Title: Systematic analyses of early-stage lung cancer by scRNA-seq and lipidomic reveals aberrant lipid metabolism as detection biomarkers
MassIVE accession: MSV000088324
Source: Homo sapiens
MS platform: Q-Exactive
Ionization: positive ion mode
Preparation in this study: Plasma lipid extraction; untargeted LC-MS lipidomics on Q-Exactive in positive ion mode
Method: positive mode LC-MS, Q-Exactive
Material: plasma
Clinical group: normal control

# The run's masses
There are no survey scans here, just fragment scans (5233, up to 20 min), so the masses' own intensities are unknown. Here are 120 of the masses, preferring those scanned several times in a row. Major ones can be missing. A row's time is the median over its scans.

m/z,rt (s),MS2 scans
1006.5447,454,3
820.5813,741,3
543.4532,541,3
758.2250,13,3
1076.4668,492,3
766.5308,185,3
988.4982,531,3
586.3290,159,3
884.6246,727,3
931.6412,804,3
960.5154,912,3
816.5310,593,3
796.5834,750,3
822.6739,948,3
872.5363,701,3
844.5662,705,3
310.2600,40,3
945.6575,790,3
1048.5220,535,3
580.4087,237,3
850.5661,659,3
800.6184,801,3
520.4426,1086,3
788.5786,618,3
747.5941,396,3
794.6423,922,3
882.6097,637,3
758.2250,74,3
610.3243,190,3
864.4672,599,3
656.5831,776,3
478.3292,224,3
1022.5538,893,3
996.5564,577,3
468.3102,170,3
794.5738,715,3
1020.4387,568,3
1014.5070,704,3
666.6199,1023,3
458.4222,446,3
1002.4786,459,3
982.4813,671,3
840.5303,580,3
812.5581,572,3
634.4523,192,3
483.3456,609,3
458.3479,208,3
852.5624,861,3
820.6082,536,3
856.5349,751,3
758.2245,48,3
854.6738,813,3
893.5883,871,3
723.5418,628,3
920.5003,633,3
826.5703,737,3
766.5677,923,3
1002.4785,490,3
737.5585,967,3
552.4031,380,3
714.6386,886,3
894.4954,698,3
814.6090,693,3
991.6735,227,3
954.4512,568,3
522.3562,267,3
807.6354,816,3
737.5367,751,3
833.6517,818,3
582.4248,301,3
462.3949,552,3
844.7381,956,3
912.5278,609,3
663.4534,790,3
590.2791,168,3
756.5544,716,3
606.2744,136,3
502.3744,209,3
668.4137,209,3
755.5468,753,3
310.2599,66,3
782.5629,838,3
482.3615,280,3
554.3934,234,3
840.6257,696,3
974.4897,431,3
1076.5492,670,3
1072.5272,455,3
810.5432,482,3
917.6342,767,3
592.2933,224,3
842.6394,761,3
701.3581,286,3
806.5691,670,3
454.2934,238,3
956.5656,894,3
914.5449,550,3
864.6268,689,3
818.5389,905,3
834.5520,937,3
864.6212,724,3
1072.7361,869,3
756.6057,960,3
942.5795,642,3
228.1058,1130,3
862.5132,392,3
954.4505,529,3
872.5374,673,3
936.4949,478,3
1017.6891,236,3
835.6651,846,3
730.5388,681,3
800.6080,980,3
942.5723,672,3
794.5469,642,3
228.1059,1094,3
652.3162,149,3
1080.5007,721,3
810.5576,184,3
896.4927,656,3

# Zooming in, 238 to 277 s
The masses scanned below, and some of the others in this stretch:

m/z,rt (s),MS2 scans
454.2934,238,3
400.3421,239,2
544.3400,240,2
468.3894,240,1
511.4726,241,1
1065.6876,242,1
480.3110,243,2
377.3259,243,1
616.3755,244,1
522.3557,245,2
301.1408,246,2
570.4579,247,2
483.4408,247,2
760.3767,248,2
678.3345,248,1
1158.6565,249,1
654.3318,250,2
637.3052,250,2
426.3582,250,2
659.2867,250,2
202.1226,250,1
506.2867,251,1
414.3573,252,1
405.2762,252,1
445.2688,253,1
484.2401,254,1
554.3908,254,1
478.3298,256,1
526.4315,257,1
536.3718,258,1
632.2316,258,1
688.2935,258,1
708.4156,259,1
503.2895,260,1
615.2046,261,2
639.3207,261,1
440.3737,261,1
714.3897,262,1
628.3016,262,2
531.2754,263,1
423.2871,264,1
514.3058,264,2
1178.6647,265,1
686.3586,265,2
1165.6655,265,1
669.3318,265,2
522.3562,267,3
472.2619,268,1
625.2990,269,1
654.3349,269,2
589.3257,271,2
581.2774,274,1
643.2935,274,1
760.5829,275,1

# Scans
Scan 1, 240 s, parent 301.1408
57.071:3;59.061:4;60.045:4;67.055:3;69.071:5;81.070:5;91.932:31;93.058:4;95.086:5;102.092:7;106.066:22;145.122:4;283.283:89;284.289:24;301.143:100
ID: Ion formula probably C13H21N2O6+. The call may need more than this one scan.

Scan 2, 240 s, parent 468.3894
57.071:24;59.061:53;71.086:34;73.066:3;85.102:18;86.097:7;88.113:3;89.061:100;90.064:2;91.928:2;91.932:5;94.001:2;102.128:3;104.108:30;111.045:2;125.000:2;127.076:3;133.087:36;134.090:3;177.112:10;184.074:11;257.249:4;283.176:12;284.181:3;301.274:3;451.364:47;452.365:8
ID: Composition C24H54NO7+; not identified further. Class: Organooxygen compounds.
Fragment ions:
m/z 57.071 C4H9+
m/z 71.086 C5H11+
m/z 85.102 C6H13+
m/z 257.249 C16H33O2+
m/z 283.176 C12H27O7+
m/z 451.364 C24H51O7+ (NH3 lost)

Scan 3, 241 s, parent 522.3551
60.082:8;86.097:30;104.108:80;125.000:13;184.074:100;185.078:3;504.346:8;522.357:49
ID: Level 3: LPC 18:1 | C26H52NO7P | [M+H]+.
Fragment ions:
m/z 60.082 C3H10N+
m/z 86.097 C5H12N+
m/z 104.108 C5H14NO+
m/z 125.000 C2H6O4P+
m/z 504.346 C26H51NO6P+ (H2O lost)
m/z 522.357 C26H53NO7P+ precursor

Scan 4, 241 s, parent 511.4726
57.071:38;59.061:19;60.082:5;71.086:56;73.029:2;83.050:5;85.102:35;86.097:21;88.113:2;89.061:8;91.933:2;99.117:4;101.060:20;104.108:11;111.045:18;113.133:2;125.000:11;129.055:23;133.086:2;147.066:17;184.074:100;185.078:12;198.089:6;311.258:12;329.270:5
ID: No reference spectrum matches. Formula: undetermined. By mass alone: 104.108 C5H14NO+, 89.061 C4H9O2+, 86.097 C5H12N+, 85.102 C6H13+, 71.086 C5H11+, 60.082 C3H10N+, 59.061 C2H7N2+, 57.071 C4H9+.

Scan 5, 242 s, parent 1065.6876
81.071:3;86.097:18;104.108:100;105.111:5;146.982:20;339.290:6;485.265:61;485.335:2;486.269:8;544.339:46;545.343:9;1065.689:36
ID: Appears at about the same time as scan 3, and the two masses fit one molecule, C26H52NO7P, as [M+H]+ there and [2M+Na]+ here. So this ion is probably C52H104N2NaO14P2+.
Fragment ions:
m/z 86.097 C5H12N+
m/z 104.108 C5H14NO+
m/z 1065.689 C52H104N2NaO14P2+ precursor

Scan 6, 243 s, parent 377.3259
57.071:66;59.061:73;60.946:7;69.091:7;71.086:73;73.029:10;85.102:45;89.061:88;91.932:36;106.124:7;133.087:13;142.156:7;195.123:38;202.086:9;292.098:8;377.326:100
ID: C21H45O5+; most likely C21H44O5 as [M+H]+. No structure assigned.
Candidates for C21H44O5 [M+H]+, with the chance of each:
2-[2-[2-(2-tridecoxyethoxy)ethoxy]ethoxy]ethanol, CCCCCCCCCCCCCOCCOCCOCCOCCO (48%)
other (52%)
Fragment ions:
m/z 57.071 C4H9+
m/z 71.086 C5H11+
m/z 73.029 C3H5O2+
m/z 85.102 C6H13+
m/z 195.123 C8H19O5+
m/z 377.326 C21H45O5+ precursor

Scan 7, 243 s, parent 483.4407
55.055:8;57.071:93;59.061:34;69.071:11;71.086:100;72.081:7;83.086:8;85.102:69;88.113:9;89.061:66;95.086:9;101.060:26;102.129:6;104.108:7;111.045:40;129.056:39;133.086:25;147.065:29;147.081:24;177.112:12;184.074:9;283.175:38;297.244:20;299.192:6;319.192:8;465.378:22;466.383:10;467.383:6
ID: C30H59O4+; most likely C30H58O4 as [M+H]+. No structure assigned. Class: Fatty Acyls.
Candidates for C30H58O4 [M+H]+, with the chance of each:
bis(10-methylundecyl) hexanedioate, CC(C)CCCCCCCCCOC(=O)CCCCC(=O)OCCCCCCCCCC(C)C (7%)
didodecyl hexanedioate, CCCCCCCCCCCCOC(=O)CCCCC(=O)OCCCCCCCCCCCC (4%)
other (89%)
Fragment ions:
m/z 55.055 C4H7+
m/z 57.071 C4H9+
m/z 69.071 C5H9+
m/z 71.086 C5H11+
m/z 83.086 C6H11+
m/z 85.102 C6H13+
m/z 95.086 C7H11+
m/z 101.060 C5H9O2+
m/z 111.045 C6H7O2+
m/z 129.056 C6H9O3+
m/z 147.065 C6H11O4+
m/z 147.081 C10H11O+
m/z 297.244 C18H33O3+

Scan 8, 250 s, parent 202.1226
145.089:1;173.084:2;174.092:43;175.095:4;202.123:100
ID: [M+H]+ of C13H15NO; best candidate, uncertain: 6-ethoxy-2,4-dimethylquinoline, CCOc1ccc2nc(C)cc(C)c2c1.
Candidates for C13H15NO [M+H]+, with the chance of each:
6-ethoxy-2,4-dimethylquinoline, CCOc1ccc2nc(C)cc(C)c2c1 (67%)
other (33%)
Fragment ions:
m/z 174.092 C11H12NO+ (C2H4 lost)
m/z 202.123 C13H16NO+ precursor

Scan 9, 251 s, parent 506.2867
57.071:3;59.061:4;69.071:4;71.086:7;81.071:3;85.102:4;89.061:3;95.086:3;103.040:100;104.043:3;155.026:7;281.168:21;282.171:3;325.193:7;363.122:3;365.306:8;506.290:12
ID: C25H45ClNO7+; most likely C25H41ClO7 as [M+NH4]+. No structure assigned.
Candidates for C25H41ClO7 [M+NH4]+, with the chance of each:
CCCCCCCCCc1ccc(OCCOCCOCCOCCOCC(=O)O)c(Cl)c1 (in silico) (13%)
other (87%)
Fragment ions:
m/z 69.071 C5H9+
m/z 71.086 C5H11+
m/z 85.102 C6H13+
m/z 103.040 C4H7O3+
m/z 155.026 C8H8ClO+
m/z 281.168 C17H26ClO+
m/z 325.193 C19H30ClO2+
m/z 365.306 C23H41O3+
m/z 506.290 C25H45ClNO7+ precursor

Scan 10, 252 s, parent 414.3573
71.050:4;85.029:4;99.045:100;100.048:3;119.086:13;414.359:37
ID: Composition C24H48NO4+; not identified further.
Fragment ions:
m/z 85.029 C4H5O2+
m/z 99.045 C5H7O2+
m/z 119.086 C9H11+
m/z 414.359 C24H48NO4+ precursor

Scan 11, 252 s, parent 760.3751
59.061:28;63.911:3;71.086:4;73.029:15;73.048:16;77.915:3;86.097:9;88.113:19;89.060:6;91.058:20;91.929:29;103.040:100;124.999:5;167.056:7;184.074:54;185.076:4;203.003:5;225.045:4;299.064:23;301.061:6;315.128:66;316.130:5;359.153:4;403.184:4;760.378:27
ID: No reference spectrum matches. Formula: undetermined. By mass alone: 103.040 C4H7O3+, 89.060 C4H9O2+, 88.113 C5H14N+, 86.097 C5H12N+, 73.029 C3H5O2+, 59.061 C2H7N2+.

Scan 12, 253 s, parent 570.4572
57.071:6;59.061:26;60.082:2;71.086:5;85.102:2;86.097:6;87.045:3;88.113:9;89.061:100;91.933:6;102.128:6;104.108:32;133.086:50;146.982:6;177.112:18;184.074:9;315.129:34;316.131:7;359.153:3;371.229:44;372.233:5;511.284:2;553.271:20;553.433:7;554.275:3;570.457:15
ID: Composition C29H64NO9+; not identified further. A better scan would help confirm this.
Fragment ions:
m/z 57.071 C4H9+
m/z 71.086 C5H11+
m/z 89.061 C4H9O2+
m/z 133.086 C6H13O3+
m/z 177.112 C8H17O4+
m/z 371.229 C16H35O9+
m/z 553.433 C29H61O9+ (NH3 lost)
m/z 570.457 C29H64NO9+ precursor

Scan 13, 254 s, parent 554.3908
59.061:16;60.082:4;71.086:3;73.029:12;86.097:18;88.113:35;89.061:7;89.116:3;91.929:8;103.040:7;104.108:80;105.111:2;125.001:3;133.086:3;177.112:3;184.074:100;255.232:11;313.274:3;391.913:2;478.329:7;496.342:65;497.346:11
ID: Ion formula probably C26H57N3O7P+.
Fragment ions:
m/z 59.061 C2H7N2+
m/z 73.029 C3H5O2+
m/z 86.097 C5H12N+
m/z 88.113 C5H14N+
m/z 103.040 C4H7O3+
m/z 104.108 C5H14NO+
m/z 255.232 C16H31O2+
m/z 478.329 C24H49NO6P+ (C2H8N2O lost)
m/z 496.342 C24H51NO7P+ (C2H6N2 lost)

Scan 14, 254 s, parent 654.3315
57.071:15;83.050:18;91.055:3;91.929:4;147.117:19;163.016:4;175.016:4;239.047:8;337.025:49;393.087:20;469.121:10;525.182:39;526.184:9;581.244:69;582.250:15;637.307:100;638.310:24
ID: [M+NH4]+ of C33H50O8P2; best candidate, uncertain: CC(C)(C)c1ccc(OP2(=O)OCC3(CO2)COP(=O)(Oc2ccc(C(C)(C)C)cc2C(C)(C)C)OC3)c(C(C)(C)C)c1.
Candidates for C33H50O8P2 [M+NH4]+, with the chance of each:
CC(C)(C)c1ccc(OP2(=O)OCC3(CO2)COP(=O)(Oc2ccc(C(C)(C)C)cc2C(C)(C)C)OC3)c(C(C)(C)C)c1 (64%)
other (36%)
Fragment ions:
m/z 57.071 C4H9+
m/z 83.050 C5H7O+
m/z 147.117 C11H15+
m/z 163.016 C5H8O4P+
m/z 175.016 C6H8O4P+
m/z 393.087 C15H23O8P2+
m/z 469.121 C21H27O8P2+
m/z 525.182 C25H35O8P2+
m/z 581.244 C29H43O8P2+ (C4H11N lost)
m/z 637.307 C33H51O8P2+ (NH3 lost)

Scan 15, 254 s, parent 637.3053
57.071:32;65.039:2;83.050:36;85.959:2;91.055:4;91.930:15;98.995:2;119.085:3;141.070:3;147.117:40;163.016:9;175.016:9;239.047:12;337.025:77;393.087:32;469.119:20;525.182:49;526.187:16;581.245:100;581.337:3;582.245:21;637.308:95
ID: Appears at about the same time as scan 14, and together they fit one molecule, C33H50O8P2, as [M+NH4]+ there and [M+H]+ here. That would make the ion C33H51O8P2+.
Fragment ions:
m/z 57.071 C4H9+
m/z 83.050 C5H7O+
m/z 91.055 C7H7+
m/z 147.117 C11H15+
m/z 163.016 C5H8O4P+
m/z 175.016 C6H8O4P+
m/z 393.087 C15H23O8P2+
m/z 469.119 C21H27O8P2+
m/z 525.182 C25H35O8P2+
m/z 581.245 C29H43O8P2+ (C4H8 lost)
m/z 637.308 C33H51O8P2+ precursor

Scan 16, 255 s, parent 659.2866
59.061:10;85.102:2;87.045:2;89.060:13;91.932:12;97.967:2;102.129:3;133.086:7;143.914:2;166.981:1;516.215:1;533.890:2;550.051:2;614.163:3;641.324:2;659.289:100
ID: Comes out with scan 14, and the two masses fit one molecule, C33H50O8P2, as [M+NH4]+ there and [M+Na]+ here. So this ion is probably C33H50NaO8P2+.

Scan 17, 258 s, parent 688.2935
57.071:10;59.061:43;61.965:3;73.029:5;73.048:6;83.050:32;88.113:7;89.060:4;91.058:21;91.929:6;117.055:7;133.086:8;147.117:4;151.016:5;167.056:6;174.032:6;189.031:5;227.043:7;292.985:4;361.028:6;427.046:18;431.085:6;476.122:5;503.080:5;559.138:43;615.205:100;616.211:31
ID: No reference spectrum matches. Formula: undetermined. By mass alone: 117.055 C5H9O3+, 88.113 C5H14N+, 73.029 C3H5O2+, 59.061 C2H7N2+, 57.071 C4H9+.

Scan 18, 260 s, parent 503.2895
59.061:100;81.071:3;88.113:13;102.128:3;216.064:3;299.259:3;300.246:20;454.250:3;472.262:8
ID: Composition C24H49KO6P+; not identified further. Another ion of the same compound would help confirm this. Some main peaks are unassigned, so the spectrum may be mixed.

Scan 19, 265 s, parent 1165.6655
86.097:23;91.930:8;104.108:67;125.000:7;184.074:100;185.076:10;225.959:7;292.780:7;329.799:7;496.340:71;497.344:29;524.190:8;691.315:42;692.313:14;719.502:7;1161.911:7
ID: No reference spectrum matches. Formula: undetermined. By mass alone: 104.108 C5H14NO+, 86.097 C5H12N+. Commonly read as 104.108 (choline), though other structures fit.

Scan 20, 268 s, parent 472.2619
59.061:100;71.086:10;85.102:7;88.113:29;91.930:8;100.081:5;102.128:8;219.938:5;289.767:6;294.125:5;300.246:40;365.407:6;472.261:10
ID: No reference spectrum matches. Formula: undetermined. By mass alone: 102.128 C6H16N+, 88.113 C5H14N+, 85.102 C6H13+, 71.086 C5H11+, 59.061 C2H7N2+.

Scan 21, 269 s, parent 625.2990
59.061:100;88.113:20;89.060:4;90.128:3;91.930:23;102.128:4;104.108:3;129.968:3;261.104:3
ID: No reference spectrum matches. Formula: undetermined. By mass alone: 88.113 C5H14N+, 59.061 C2H7N2+.

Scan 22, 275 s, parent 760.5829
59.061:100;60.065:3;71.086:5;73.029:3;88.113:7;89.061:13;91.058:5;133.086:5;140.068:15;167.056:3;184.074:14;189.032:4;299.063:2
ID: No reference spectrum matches. Formula: undetermined. By mass alone: 89.061 C4H9O2+, 88.113 C5H14N+, 59.061 C2H7N2+.

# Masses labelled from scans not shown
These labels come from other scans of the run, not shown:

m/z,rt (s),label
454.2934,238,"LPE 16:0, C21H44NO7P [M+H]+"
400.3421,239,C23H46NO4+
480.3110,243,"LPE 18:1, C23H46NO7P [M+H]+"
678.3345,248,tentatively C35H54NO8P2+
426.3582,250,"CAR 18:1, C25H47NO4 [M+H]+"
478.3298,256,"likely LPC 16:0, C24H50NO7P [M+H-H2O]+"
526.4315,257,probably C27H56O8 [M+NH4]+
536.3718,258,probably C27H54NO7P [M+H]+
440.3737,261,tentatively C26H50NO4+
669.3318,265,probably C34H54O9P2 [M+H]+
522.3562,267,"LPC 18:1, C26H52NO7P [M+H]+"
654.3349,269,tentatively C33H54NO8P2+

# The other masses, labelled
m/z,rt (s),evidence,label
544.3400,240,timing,probably [M+Na]+ of the molecule that gives 522.3557 (LPC 18:1)
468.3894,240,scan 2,C24H54NO7+
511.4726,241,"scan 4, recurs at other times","unassigned (perhaps background, or a peak's tail)"
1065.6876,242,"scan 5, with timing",probably [2M+Na]+ of the molecule that gives 522.3557 (LPC 18:1)
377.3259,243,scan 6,probably C21H44O5 [M+H]+
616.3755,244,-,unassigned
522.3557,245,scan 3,"LPC 18:1, C26H52NO7P [M+H]+"
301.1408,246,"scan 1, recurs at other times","tentatively C13H21N2O6+ (perhaps background, or a peak's tail)"
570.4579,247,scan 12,probably C29H64NO9+
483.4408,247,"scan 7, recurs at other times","probably C30H58O4 [M+H]+ (perhaps background, or a peak's tail)"
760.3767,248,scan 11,unassigned
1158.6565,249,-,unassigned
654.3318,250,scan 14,"tentatively CC(C)(C)c1ccc(OP2(=O)OCC3(CO2)COP(=O)(Oc2ccc(C(C)(C)C)cc2C(C)(C)C)OC3)c(C(C)(C)C)c1, C33H50O8P2 [M+NH4]+, usually a lab contaminant"
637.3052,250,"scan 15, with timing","probably [M+H]+ of the molecule that gives 654.3318 (C33H50O8P2), usually a lab contaminant"
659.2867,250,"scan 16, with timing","probably [M+Na]+ of the molecule that gives 654.3318 (C33H50O8P2), usually a lab contaminant"
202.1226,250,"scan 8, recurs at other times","tentatively 6-ethoxy-2,4-dimethylquinoline, C13H15NO [M+H]+ (perhaps background, or a peak's tail)"
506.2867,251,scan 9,probably C25H41ClO7 [M+NH4]+
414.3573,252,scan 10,C24H48NO4+
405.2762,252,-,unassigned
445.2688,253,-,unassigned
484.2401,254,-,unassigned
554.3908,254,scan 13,tentatively C26H57N3O7P+
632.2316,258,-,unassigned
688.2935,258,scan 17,unassigned
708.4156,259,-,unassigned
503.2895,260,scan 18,probably C24H49KO6P+ (the spectrum may be mixed)
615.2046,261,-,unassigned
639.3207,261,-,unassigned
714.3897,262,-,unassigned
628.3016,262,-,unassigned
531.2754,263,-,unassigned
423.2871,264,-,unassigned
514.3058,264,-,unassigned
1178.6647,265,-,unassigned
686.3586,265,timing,probably [M+NH4]+ of the molecule that gives 669.3318 (C34H54O9P2)
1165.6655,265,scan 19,unassigned
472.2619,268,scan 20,unassigned
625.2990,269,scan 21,unassigned
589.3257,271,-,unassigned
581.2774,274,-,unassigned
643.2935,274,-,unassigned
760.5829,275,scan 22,unassigned

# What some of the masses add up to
- At 245 s, 3 masses probably come from one molecule, LPC 18:1 (C26H52NO7P): 522.3557 [M+H]+, 544.3400 [M+Na]+ and 1065.6876 [2M+Na]+.
- At 250 s, 3 masses probably come from one molecule, tentatively CC(C)(C)c1ccc(OP2(=O)OCC3(CO2)COP(=O)(Oc2ccc(C(C)(C)C)cc2C(C)(C)C)OC3)c(C(C)(C)C)c1 (C33H50O8P2), usually a lab contaminant: 654.3318 [M+NH4]+, 637.3052 [M+H]+ and 659.2867 [M+Na]+.
- At 265 s, 2 masses probably come from one molecule, C34H54O9P2: 669.3318 [M+H]+ and 686.3586 [M+NH4]+.